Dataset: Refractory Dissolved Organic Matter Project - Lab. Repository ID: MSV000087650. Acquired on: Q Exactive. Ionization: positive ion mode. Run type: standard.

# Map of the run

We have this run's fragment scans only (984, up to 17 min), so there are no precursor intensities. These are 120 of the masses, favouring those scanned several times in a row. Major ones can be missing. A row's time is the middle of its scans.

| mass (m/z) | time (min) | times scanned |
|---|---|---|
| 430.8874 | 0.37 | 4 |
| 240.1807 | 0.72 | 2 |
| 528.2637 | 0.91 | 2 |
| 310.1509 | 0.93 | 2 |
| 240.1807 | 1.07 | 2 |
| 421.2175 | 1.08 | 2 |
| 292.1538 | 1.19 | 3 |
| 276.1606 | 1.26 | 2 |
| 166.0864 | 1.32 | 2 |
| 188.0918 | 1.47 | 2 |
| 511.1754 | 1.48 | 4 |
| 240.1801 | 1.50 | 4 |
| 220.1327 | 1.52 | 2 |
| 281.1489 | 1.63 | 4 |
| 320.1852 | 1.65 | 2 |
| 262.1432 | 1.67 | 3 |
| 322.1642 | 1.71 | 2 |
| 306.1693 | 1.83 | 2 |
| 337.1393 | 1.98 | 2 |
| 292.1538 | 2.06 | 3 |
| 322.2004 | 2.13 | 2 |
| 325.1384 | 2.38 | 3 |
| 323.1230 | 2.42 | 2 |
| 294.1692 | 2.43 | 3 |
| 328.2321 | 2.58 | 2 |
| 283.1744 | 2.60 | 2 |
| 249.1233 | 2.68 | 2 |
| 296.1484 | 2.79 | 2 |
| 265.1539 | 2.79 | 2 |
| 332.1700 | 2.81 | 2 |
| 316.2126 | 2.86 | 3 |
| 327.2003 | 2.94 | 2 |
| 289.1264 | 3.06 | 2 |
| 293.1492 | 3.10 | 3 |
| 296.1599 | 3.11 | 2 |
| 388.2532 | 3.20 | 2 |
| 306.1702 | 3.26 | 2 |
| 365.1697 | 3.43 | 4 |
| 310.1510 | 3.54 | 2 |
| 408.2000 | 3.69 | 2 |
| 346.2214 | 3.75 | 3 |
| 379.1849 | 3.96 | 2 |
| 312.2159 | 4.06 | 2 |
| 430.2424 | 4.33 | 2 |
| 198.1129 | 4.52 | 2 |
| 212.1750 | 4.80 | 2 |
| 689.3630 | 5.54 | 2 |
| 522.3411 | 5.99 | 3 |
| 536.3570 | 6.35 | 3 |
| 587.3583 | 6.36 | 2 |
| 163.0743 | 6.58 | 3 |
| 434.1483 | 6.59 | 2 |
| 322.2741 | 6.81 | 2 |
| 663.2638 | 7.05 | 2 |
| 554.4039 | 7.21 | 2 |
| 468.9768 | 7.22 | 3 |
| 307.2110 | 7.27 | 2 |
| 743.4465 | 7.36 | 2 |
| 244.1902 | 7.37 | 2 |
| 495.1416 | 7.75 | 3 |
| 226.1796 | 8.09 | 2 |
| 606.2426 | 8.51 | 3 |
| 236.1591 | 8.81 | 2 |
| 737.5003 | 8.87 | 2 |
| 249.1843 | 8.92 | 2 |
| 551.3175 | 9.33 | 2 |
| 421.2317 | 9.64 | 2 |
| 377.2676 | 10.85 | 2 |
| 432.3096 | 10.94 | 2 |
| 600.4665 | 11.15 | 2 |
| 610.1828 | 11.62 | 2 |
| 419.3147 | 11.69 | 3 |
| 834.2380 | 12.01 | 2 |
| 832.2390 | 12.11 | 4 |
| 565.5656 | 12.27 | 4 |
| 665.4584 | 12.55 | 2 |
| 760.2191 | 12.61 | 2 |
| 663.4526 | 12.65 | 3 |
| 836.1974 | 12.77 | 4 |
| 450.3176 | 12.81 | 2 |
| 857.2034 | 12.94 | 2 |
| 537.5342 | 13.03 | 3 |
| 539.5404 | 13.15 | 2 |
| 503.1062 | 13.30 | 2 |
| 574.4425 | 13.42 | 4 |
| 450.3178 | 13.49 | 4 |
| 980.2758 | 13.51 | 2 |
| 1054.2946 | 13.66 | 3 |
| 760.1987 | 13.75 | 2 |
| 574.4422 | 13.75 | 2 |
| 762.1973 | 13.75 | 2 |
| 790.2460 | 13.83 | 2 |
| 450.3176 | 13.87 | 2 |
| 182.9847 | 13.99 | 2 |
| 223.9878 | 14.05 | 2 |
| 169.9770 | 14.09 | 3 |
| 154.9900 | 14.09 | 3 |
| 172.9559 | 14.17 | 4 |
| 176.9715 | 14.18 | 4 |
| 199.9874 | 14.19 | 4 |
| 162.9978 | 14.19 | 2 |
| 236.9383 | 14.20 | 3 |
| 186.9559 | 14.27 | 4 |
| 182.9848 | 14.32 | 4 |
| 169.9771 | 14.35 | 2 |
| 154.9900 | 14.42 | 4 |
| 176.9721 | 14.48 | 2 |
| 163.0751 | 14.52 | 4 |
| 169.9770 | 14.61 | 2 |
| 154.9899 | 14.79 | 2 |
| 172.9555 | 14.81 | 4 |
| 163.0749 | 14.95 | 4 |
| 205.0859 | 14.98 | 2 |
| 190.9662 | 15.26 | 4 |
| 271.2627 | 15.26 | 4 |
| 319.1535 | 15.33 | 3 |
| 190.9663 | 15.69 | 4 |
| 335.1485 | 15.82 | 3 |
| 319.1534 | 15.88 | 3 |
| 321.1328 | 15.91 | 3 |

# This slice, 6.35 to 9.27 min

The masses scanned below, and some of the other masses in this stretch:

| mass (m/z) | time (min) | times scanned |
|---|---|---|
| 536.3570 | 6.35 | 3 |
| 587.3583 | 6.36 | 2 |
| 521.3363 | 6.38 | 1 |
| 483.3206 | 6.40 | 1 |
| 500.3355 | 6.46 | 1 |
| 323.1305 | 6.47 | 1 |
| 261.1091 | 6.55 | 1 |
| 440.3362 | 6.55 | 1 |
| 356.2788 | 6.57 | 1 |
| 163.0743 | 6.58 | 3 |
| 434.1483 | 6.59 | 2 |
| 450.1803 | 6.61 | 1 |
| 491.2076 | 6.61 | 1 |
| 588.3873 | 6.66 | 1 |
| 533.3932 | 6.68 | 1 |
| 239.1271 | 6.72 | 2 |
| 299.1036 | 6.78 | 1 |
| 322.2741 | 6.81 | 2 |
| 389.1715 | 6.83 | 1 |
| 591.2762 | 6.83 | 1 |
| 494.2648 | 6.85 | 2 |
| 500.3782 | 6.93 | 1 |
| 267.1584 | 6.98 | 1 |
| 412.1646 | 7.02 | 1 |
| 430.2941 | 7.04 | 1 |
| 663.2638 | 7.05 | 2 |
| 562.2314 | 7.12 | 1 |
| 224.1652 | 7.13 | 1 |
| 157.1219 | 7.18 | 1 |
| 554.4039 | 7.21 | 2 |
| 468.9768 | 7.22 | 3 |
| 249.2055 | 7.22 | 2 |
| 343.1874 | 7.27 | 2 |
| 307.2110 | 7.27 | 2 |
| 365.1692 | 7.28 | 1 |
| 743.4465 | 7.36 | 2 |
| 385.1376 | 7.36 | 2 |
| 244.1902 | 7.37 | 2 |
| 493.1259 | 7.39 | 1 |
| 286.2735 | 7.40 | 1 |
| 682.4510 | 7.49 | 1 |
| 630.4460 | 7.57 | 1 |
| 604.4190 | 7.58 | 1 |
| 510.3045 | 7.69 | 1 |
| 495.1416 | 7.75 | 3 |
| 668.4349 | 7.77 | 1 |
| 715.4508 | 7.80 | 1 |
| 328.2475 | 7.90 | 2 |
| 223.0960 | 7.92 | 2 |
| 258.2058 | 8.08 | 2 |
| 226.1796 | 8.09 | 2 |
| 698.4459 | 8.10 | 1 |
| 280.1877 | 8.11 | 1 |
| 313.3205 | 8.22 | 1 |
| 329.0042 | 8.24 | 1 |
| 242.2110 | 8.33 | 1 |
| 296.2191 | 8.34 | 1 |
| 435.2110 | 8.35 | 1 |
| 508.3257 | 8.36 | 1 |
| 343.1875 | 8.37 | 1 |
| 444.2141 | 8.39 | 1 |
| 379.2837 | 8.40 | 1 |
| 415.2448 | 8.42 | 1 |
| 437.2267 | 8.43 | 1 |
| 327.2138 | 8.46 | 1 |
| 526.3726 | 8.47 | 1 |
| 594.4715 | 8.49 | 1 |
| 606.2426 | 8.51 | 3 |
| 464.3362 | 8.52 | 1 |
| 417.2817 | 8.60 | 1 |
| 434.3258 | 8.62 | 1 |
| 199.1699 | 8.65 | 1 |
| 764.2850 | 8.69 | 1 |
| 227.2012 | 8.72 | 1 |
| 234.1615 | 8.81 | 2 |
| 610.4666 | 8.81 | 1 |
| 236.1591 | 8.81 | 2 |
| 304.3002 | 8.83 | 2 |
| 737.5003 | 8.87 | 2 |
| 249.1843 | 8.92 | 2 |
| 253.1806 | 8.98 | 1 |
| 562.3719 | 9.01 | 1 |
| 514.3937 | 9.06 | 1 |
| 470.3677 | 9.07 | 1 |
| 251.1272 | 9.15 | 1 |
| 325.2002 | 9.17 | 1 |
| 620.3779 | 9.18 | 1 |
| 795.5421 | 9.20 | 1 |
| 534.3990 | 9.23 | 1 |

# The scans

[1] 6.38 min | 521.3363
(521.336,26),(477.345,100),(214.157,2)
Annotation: The ion is C32H45N2O4+.
Peak assignments: 477.345 C31H45N2O2+ loss of CO2; 521.336 C32H45N2O4+ precursor

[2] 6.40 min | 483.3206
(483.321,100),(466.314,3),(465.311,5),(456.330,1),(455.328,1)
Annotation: Tentative composition C29H43N2O4+.
Peak assignments: 465.311 C29H41N2O3+ loss of H2O; 483.321 C29H43N2O4+ precursor

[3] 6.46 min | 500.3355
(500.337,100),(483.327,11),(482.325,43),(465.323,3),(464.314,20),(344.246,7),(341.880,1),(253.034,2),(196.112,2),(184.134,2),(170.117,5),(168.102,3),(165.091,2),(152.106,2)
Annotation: Ion C30H46NO5+, likely [M+H]+ of C30H45NO5; structure open.
Candidates for C30H45NO5 [M+H]+, with the chance of each: zooxanthellamine, CC1CC2CN3C(CCC4(C)C5(C)CC(=O)OC34CC3(C)C4CC(C)C(O)CC4C(C)C(=O)C35)(C1)O2 (0.22); CC1CC(O)C2C(C)C(=O)C3C(C)(CC45OC(=O)CC3(C)C4(C)CCC34CC(C)CC(CN35)O4)C2C1 (0.11); not listed (0.67)
Peak assignments: 152.106 C9H14NO+; 170.117 C9H16NO2+; 196.112 C14H14N+; 464.314 C30H42NO3+ loss of 2 H2O; 482.325 C30H44NO4+ loss of H2O; 500.337 C30H46NO5+ precursor

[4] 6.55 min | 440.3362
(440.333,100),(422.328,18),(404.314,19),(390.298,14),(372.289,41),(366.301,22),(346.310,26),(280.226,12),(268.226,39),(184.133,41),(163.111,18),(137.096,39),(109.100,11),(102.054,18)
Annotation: The ion is C25H46NO5+.
Peak assignments: 102.054 C4H8NO2+; 109.100 C8H13+; 137.096 C9H13O+; 163.111 C11H15O+; 184.133 C10H18NO2+; 268.226 C16H30NO2+; 280.226 C17H30NO2+; 346.310 C23H40NO+ loss of C2H6O4; 372.289 C24H38NO2+; 390.298 C24H40NO3+; 404.314 C25H42NO3+ loss of 2 H2O; 440.333 C25H46NO5+ precursor

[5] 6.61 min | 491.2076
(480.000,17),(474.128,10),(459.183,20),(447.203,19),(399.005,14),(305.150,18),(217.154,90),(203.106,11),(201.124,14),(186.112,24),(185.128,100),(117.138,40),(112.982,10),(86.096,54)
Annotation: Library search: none. No confident formula. Small ions: 117.138 C6H17N2+, 86.096 C5H12N+.

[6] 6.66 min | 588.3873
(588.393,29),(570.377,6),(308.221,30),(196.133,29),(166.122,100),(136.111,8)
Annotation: Tentative composition C34H54NO7+.
Peak assignments: 136.111 C9H14N+; 166.122 C10H16NO+; 196.133 C11H18NO2+; 308.221 C18H30NO3+; 570.377 C34H52NO6+ loss of H2O; 588.393 C34H54NO7+ precursor

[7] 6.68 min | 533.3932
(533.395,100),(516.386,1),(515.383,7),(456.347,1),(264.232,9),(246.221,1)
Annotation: Tentative composition C31H53N2O5+.
Peak assignments: 246.221 C17H28N+; 264.232 C17H30NO+; 456.347 C29H46NO3+ loss of C2H7NO2; 515.383 C31H51N2O4+ loss of H2O; 533.395 C31H53N2O5+ precursor

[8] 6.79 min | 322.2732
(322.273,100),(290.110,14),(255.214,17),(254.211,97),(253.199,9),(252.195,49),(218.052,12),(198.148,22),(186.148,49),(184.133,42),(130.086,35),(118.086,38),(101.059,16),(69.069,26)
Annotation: The ion is C20H36NO2+.
Peak assignments: 69.069 C5H9+; 101.059 C5H9O2+; 118.086 C5H12NO2+; 130.086 C6H12NO2+; 184.133 C10H18NO2+; 186.148 C10H20NO2+; 198.148 C11H20NO2+; 252.195 C15H26NO2+ loss of C5H10; 254.211 C15H28NO2+ loss of C5H8; 322.273 C20H36NO2+ precursor

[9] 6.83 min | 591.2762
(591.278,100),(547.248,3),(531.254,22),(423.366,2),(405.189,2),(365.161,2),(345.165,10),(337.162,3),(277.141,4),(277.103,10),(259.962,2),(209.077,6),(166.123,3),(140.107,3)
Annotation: Ion C29H44NaO11+, likely [M+Na]+ of C29H44O11; structure open.
Peak assignments: 209.077 C9H14NaO4+; 277.103 C13H18NaO5+; 277.141 C14H22NaO4+; 337.162 C18H25O6+; 345.165 C18H26NaO5+; 405.189 C22H29O7+; 531.254 C27H40NaO9+ loss of C2H4O2; 547.248 C27H40NaO10+ loss of C2H4O; 591.278 C29H44NaO11+ precursor

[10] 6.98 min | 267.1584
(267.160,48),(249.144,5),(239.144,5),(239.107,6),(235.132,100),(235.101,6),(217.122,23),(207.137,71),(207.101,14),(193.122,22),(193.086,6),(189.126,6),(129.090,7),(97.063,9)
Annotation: Ion C15H23O4+, likely [M+H]+ of C15H22O4; structure open.
Peak assignments: 129.090 C7H13O2+; 189.126 C13H17O+ loss of C2H6O3; 193.122 C12H17O2+ loss of C3H6O2; 207.101 C12H15O3+ loss of C3H8O; 207.137 C13H19O2+ loss of C2H4O2; 217.122 C14H17O2+; 235.132 C14H19O3+ loss of CH4O; 267.160 C15H23O4+ precursor

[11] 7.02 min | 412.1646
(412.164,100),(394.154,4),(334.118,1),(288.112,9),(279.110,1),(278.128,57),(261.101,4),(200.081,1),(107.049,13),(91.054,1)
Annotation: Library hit: Coelenteramide; C25H21N3O3; [M+H]+; OC(Cc1ccc(O)cc1)=Nc1ncc(-c2ccc(O)cc2)nc1Cc1ccccc1.
Peak assignments: 91.054 C7H7+ benzyl/tropylium; 107.049 C7H7O+ hydroxybenzyl; 200.081 C11H10N3O+; 261.101 C17H13N2O+; 278.128 C17H16N3O+; 288.112 C18H14N3O+; 334.118 C19H16N3O3+ loss of C6H6; 394.154 C25H20N3O2+ loss of H2O; 412.164 C25H22N3O3+ precursor

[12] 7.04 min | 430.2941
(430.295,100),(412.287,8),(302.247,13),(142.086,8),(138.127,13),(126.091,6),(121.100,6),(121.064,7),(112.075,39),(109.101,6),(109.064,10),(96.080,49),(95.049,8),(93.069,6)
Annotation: The ion is C26H40NO4+.
Peak assignments: 93.069 C7H9+; 95.049 C6H7O+; 96.080 C6H10N+; 109.064 C7H9O+; 109.101 C8H13+; 112.075 C6H10NO+; 121.064 C8H9O+; 121.100 C9H13+; 126.091 C7H12NO+; 138.127 C9H16N+; 142.086 C7H12NO2+; 302.247 C20H32NO+; 430.295 C26H40NO4+ precursor

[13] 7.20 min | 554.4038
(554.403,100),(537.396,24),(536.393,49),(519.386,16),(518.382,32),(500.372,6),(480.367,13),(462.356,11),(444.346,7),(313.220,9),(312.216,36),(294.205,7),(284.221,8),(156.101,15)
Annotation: Ion C31H56NO7+, likely [M+H]+ of C31H55NO7; structure open.
Peak assignments: 156.101 C8H14NO2+; 284.221 C16H30NO3+; 294.205 C17H28NO3+; 312.216 C17H30NO4+; 444.346 C28H46NO3+; 462.356 C28H48NO4+ loss of C3H8O3; 480.367 C28H50NO5+ loss of C3H6O2; 500.372 C31H50NO4+ loss of 3 H2O; 518.382 C31H52NO5+ loss of 2 H2O; 536.393 C31H54NO6+ loss of H2O; 554.403 C31H56NO7+ precursor

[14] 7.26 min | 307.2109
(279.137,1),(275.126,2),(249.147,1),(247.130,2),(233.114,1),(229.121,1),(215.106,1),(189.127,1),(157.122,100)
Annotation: Ion C15H31O6+, likely [M+H]+ of C15H30O6; structure open.
Candidates for C15H30O6 [M+H]+, with the chance of each: 2-[2-[2-(2-hydroxyethoxy)ethoxy]ethoxy]ethyl heptanoate, CCCCCCC(=O)OCCOCCOCCOCCO (0.34); not listed (0.66)
Peak assignments: 157.122 C9H17O2+

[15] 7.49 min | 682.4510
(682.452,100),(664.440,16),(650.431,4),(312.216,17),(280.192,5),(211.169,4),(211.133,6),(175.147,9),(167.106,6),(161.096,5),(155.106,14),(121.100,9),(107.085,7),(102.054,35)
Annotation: The ion is C37H64NO10+.
Peak assignments: 102.054 C4H8NO2+; 107.085 C8H11+; 121.100 C9H13+; 155.106 C9H15O2+; 161.096 C11H13O+; 167.106 C10H15O2+; 175.147 C13H19+; 211.169 C13H23O2+; 312.216 C17H30NO4+; 664.440 C37H62NO9+ loss of H2O; 682.452 C37H64NO10+ precursor

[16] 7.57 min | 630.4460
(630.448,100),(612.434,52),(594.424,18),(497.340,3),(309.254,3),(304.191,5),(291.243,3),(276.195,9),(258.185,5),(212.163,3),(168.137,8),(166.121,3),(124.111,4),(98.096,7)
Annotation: The ion is C36H60N3O6+.
Peak assignments: 98.096 C6H12N+; 124.111 C8H14N+; 166.121 C10H16NO+; 168.137 C10H18NO+; 212.163 C12H22NO2+; 258.185 C17H24NO+; 276.195 C17H26NO2+; 304.191 C21H24N2+•; 309.254 C18H33N2O2+; 497.340 C35H45O2+; 594.424 C36H56N3O4+ loss of 2 H2O; 612.434 C36H58N3O5+ loss of H2O; 630.448 C36H60N3O6+ precursor

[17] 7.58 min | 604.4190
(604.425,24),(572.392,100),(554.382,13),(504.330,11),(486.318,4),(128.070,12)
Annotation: The ion is C35H58NO7+.
Peak assignments: 128.070 C6H10NO2+; 504.330 C29H46NO6+; 554.382 C34H52NO5+; 572.392 C34H54NO6+ loss of CH4O; 604.425 C35H58NO7+ precursor

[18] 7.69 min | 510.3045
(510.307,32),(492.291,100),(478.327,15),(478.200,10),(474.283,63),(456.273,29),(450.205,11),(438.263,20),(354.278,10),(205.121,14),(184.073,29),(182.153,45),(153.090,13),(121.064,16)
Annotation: Ion C27H44NO8+, likely [M+H]+ of C27H43NO8; structure open.
Candidates for C27H43NO8 [M+H]+, with the chance of each: Veracevine, CC1CCC2N(C1)CC1C3(O)CC45OC6(O)C(O)CCC4(C)C6CCC5C3(O)CC(O)C1(O)C2(C)O (0.21); CC1CCC2N(C1)CC1C(C(O)C(O)C3(O)C1CC14OC5(O)C(O)CCC1(C)C5CC(O)C34)C2(C)O (0.09); CC1CCC2N(C1)CC1C(C(O)C(O)C3(O)C1CCC14OC5(O)C(O)CCC1C5CC(O)C43)C2(C)O (0.03); not listed (0.67)
Peak assignments: 121.064 C8H9O+; 153.090 C9H13O2+; 182.153 C11H20NO+; 205.121 C13H17O2+; 354.278 C24H36NO+; 438.263 C27H36NO4+; 456.273 C27H38NO5+ loss of 3 H2O; 474.283 C27H40NO6+ loss of 2 H2O; 510.307 C27H44NO8+ precursor

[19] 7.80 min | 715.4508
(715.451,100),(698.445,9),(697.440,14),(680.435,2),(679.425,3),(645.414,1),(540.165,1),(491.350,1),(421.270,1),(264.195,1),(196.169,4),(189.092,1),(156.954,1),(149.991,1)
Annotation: Tentative composition C40H63N2O9+.
Peak assignments: 196.169 C12H22NO+; 264.195 C16H26NO2+; 491.350 C33H47O3+; 680.435 C40H60N2O7+•; 697.440 C40H61N2O8+ loss of H2O; 698.445 C40H62N2O8+•; 715.451 C40H63N2O9+ precursor

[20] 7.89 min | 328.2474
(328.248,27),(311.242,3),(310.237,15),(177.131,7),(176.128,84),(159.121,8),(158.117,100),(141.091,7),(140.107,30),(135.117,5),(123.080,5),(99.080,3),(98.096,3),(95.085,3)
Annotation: [M+H]+ of C18H33NO4; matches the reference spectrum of C(C(C)C)C1NC(=O)CCCCCCCC(C)OC(=O)CC1O. No standard was run, so an isomer is possible.
Peak assignments: 123.080 C8H11O+; 135.117 C10H15+; 140.107 C8H14NO+; 158.117 C8H16NO2+; 176.128 C8H18NO3+; 310.237 C18H32NO3+ loss of H2O; 328.248 C18H34NO4+ precursor

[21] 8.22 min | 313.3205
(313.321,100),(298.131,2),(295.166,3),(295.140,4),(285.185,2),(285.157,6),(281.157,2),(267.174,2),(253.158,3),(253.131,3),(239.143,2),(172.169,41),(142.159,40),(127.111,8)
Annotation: Ion C19H41N2O+, likely [M+H]+ of C19H40N2O; structure open.
Peak assignments: 127.111 C8H15O+; 142.159 C9H20N+; 172.169 C10H22NO+; 313.321 C19H41N2O+ precursor

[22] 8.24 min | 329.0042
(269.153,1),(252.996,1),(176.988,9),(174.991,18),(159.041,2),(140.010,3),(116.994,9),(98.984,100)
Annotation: Tentative composition C9H19Cl3O4P+. The selected precursor is its M+2 isotope peak.

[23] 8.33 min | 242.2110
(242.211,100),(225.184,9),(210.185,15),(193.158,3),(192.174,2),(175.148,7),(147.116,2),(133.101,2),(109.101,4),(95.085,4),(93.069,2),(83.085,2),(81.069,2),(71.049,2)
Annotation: The ion is C14H28NO2+.
Peak assignments: 71.049 C4H7O+; 81.069 C6H9+; 83.085 C6H11+; 93.069 C7H9+; 95.085 C7H11+; 109.101 C8H13+; 133.101 C10H13+; 147.116 C11H15+; 175.148 C13H19+; 192.174 C13H22N+; 193.158 C13H21O+; 210.185 C13H24NO+ loss of CH4O; 225.184 C14H25O2+ loss of NH3; 242.211 C14H28NO2+ precursor

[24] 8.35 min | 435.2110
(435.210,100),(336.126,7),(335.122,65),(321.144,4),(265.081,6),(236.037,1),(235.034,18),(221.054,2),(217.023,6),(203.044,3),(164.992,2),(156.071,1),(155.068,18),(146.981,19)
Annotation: Level 3: related to the [M+Na]+ ion of a known compound, CCCCOCCOP(=O)(OCCOCCCC)OCCOCCC(C)O, with -H2 (-2.0157 Da). 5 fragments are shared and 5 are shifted. So [M+Na]+ of C18H37O8P. Reads as two fewer hydrogens (one more ring or double bond). The link is tentative.
Peak assignments: 146.981 C2H5NaO4P+; 155.068 C6H12NaO3+; 164.992 C2H7NaO5P+; 203.044 C6H13NaO4P+; 217.023 C6H11NaO5P+; 221.054 C6H15NaO5P+; 235.034 C6H13NaO6P+; 335.122 C12H25NaO7P+; 435.210 C18H37NaO8P+ precursor

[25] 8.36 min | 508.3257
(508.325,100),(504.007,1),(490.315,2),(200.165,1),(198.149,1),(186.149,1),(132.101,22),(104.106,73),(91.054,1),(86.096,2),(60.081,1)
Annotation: The ion is C28H46NO7+.
Peak assignments: 104.106 C5H14NO+; 132.101 C6H14NO2+; 508.325 C28H46NO7+ precursor

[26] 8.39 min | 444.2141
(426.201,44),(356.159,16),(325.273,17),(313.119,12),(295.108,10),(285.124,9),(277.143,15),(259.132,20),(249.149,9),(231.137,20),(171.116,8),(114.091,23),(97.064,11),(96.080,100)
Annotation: Formula C21H34NO7P ([M+H]+), rings plus double bonds: 6. No structure assigned.
Peak assignments: 96.080 C6H10N+; 97.064 C6H9O+; 114.091 C6H12NO+; 171.116 C13H15+; 231.137 C15H19O2+; 259.132 C16H19O3+; 277.143 C16H21O4+; 285.124 C14H22O4P+; 295.108 C15H20O4P+; 313.119 C15H22O5P+; 356.159 C17H27NO5P+ loss of C4H8O2; 426.201 C21H33NO6P+ loss of H2O

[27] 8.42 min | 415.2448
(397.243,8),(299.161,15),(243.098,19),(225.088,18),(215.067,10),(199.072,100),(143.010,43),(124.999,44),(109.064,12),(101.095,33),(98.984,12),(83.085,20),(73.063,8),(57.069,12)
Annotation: Level 3: C18H39O8P | [M+H]+ | CCCCOCCOP(=O)(OCCOCCCC)OCCOCCC(C)O or isomer.
Peak assignments: 57.069 C4H9+; 73.063 C4H9O+; 83.085 C6H11+; 98.984 H4O4P+; 101.095 C6H13O+; 124.999 C2H6O4P+; 143.010 C2H8O5P+; 199.072 C6H16O5P+; 215.067 C6H16O6P+; 225.088 C8H18O5P+; 243.098 C8H20O6P+; 299.161 C12H28O6P+

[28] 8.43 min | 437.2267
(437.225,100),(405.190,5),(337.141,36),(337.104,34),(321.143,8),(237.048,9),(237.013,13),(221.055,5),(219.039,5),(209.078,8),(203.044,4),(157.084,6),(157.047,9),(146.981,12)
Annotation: Appears at about the same time as scan 27, and together they fit one molecule, C18H39O8P, as [M+H]+ there and [M+Na]+ here. The ion is then C18H39NaO8P+.
Peak assignments: 146.981 C2H5NaO4P+; 157.047 C5H10NaO4+; 157.084 C6H14NaO3+; 203.044 C6H13NaO4P+; 219.039 C6H13NaO5P+; 221.055 C6H15NaO5P+; 237.013 C5H11NaO7P+; 237.048 C6H15NaO6P+; 321.143 C12H27NaO6P+; 437.225 C18H39NaO8P+ precursor

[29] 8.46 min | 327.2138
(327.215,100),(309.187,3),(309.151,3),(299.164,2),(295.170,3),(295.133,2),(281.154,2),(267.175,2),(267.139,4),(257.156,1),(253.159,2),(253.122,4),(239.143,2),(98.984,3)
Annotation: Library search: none. No confident formula.

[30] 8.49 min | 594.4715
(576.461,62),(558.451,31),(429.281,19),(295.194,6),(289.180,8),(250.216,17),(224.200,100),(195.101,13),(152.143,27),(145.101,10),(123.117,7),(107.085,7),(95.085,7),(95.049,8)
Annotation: The ion is C35H64NO6+.
Peak assignments: 95.049 C6H7O+; 95.085 C7H11+; 107.085 C8H11+; 145.101 C11H13+; 152.143 C10H18N+; 195.101 C11H15O3+; 224.200 C14H26NO+; 250.216 C16H28NO+; 558.451 C35H60NO4+ loss of 2 H2O; 576.461 C35H62NO5+ loss of H2O

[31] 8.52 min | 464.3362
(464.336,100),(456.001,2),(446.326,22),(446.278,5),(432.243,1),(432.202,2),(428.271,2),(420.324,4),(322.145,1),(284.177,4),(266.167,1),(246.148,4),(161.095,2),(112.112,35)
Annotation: Tentative composition C27H46NO5+.
Candidates for C27H45NO5 [M+H]+, with the chance of each: CC1CCC2N(C1)CC1C(C(O)CC3(O)C1CC1C3CC(O)C3CC(O)CCC31C)C2(C)O (0.20); not listed (0.80)
Peak assignments: 112.112 C7H14N+; 161.095 C11H13O+; 246.148 C15H20NO2+; 464.336 C27H46NO5+ precursor

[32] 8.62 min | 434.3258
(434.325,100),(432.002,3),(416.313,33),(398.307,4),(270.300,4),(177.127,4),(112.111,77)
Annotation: The ion is C26H44NO4+.
Peak assignments: 112.111 C7H14N+; 177.127 C12H17O+; 416.313 C26H42NO3+ loss of H2O; 434.325 C26H44NO4+ precursor

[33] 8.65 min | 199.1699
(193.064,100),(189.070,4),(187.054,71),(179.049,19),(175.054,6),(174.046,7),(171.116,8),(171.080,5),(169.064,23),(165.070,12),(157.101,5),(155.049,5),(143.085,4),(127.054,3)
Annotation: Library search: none. No confident formula.

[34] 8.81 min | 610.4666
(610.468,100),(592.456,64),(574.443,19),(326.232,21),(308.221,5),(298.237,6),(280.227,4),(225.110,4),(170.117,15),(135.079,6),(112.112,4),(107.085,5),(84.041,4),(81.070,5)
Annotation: Tentative composition C35H64NO7+.
Peak assignments: 81.070 C6H9+; 107.085 C8H11+; 112.112 C7H14N+; 135.079 C9H11O+; 170.117 C9H16NO2+; 280.227 C17H30NO2+; 298.237 C17H32NO3+; 308.221 C18H30NO3+; 326.232 C18H32NO4+; 574.443 C35H60NO5+ loss of 2 H2O; 592.456 C35H62NO6+ loss of H2O; 610.468 C35H64NO7+ precursor

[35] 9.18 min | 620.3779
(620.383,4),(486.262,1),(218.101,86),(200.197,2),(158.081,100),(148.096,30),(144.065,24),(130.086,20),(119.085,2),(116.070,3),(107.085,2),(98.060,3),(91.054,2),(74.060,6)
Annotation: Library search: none. Formula candidates: C34H54NO9+, score 0.65. If C34H54NO9+: fragment formulas: 218.101 C9H16NO5+, 158.081 C7H12NO3+.

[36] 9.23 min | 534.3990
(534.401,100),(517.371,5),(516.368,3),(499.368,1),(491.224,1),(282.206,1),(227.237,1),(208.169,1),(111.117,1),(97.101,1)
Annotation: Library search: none. No confident formula. Losses from the precursor: NH3 to 517.371. Small ions: 111.117 C8H15+, 97.101 C7H13+.

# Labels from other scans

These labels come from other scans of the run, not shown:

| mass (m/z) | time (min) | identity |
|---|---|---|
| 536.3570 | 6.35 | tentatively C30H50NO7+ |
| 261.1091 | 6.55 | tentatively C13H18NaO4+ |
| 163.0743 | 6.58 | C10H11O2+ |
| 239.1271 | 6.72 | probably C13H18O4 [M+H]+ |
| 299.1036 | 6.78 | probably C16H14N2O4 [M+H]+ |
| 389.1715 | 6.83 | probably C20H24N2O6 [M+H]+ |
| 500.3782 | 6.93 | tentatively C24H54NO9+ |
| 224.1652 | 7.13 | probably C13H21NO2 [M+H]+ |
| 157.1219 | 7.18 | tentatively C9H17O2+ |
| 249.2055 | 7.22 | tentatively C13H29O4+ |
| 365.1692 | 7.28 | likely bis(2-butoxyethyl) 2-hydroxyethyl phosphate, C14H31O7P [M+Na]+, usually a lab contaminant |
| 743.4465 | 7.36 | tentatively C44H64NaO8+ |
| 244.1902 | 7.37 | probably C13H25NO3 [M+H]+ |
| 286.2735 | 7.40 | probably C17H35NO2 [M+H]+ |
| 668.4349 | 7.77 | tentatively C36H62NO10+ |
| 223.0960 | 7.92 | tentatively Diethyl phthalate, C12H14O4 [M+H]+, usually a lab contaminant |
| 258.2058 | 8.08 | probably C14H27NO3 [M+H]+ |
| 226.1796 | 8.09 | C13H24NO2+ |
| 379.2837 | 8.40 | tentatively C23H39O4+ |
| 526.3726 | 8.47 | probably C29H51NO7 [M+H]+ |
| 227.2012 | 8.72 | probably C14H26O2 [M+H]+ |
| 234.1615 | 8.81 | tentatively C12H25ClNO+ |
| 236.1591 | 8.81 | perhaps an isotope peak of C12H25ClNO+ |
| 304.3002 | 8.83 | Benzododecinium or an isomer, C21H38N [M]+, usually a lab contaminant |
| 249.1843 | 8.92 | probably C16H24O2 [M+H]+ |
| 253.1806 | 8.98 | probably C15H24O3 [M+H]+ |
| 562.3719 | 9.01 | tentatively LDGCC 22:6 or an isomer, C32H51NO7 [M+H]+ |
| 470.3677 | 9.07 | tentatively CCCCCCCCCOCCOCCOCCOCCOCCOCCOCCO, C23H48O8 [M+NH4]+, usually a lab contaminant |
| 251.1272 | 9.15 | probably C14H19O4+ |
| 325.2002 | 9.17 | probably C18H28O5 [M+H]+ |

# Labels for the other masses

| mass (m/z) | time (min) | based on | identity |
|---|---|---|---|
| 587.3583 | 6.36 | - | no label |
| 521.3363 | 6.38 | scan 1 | C32H45N2O4+ |
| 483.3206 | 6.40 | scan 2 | tentatively C29H43N2O4+ |
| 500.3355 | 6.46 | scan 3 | probably C30H45NO5 [M+H]+ |
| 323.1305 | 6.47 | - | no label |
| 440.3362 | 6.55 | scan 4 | C25H46NO5+ |
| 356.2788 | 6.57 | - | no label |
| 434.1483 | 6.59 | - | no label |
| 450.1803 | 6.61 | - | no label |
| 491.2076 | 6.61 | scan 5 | no label |
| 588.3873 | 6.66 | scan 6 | tentatively C34H54NO7+ |
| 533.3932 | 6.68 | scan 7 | tentatively C31H53N2O5+ |
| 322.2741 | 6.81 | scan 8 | C20H36NO2+ |
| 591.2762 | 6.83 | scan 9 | probably C29H44O11 [M+Na]+ |
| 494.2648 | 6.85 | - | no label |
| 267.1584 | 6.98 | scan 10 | probably C15H22O4 [M+H]+ |
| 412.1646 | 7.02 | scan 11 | putatively Coelenteramide, C25H21N3O3 [M+H]+ |
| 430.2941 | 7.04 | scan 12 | C26H40NO4+ |
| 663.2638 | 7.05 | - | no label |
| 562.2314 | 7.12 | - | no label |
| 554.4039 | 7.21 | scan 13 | probably C31H55NO7 [M+H]+ |
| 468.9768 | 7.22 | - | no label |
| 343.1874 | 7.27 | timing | probably [M+H]+ of the molecule that gives 365.1692 (likely bis(2-butoxyethyl) 2-hydroxyethyl phosphate), usually a lab contaminant |
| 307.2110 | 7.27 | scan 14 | probably C15H30O6 [M+H]+ |
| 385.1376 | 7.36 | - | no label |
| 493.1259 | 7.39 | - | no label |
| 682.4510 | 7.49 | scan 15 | C37H64NO10+ |
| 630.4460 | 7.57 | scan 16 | C36H60N3O6+ |
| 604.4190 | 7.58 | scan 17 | C35H58NO7+ |
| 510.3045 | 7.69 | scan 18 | probably C27H43NO8 [M+H]+ |
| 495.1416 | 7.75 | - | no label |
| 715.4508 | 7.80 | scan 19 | tentatively C40H63N2O9+ |
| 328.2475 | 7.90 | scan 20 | putatively CC(C)CC1NC(=O)CCCCCCCC(C)OC(=O)CC1O, C18H33NO4 [M+H]+ |
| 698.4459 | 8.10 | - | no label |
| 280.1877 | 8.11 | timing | probably [M+Na]+ of the molecule that gives 258.2058 (C14H27NO3) |
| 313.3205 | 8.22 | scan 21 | probably C19H40N2O [M+H]+ |
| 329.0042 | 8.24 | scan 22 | perhaps an isotope peak of C9H19Cl3O4P+ |
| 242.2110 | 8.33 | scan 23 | C14H28NO2+ |
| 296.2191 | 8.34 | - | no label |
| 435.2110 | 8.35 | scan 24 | probably C18H37O8P [M+Na]+ |
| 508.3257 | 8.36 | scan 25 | C28H46NO7+ |
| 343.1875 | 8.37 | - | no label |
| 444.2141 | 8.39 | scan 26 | probably C21H34NO7P [M+H]+ |
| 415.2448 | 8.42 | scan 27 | tentatively CCCCOCCOP(=O)(OCCOCCCC)OCCOCCC(C)O or an isomer, C18H39O8P [M+H]+, usually a lab contaminant |
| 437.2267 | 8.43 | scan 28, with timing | probably [M+Na]+ of the molecule that gives 415.2448 (tentatively CCCCOCCOP(=O)(OCCOCCCC)OCCOCCC(C)O or an isomer), usually a lab contaminant |
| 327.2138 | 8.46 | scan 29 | no label |
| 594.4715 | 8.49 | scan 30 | C35H64NO6+ |
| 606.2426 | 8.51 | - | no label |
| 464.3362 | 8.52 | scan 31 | tentatively C27H46NO5+ |
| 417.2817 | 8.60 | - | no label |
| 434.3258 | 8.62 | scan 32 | C26H44NO4+ |
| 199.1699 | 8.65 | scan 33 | no label |
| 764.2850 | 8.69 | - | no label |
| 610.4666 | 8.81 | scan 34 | tentatively C35H64NO7+ |
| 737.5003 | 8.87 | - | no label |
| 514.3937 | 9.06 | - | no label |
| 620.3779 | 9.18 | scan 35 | no label |
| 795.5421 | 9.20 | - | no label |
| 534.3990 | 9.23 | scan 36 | no label |

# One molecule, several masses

- At 7.28 min, 2 masses probably come from one molecule, likely bis(2-butoxyethyl) 2-hydroxyethyl phosphate (C14H31O7P), usually a lab contaminant: 365.1692 [M+Na]+ and 343.1874 [M+H]+.
- At 8.08 min, 2 masses probably come from one molecule, C14H27NO3: 258.2058 [M+H]+ and 280.1877 [M+Na]+.
- At 8.42 min, 2 masses probably come from one molecule, tentatively CCCCOCCOP(=O)(OCCOCCCC)OCCOCCC(C)O or an isomer (C18H39O8P), usually a lab contaminant: 415.2448 [M+H]+ and 437.2267 [M+Na]+.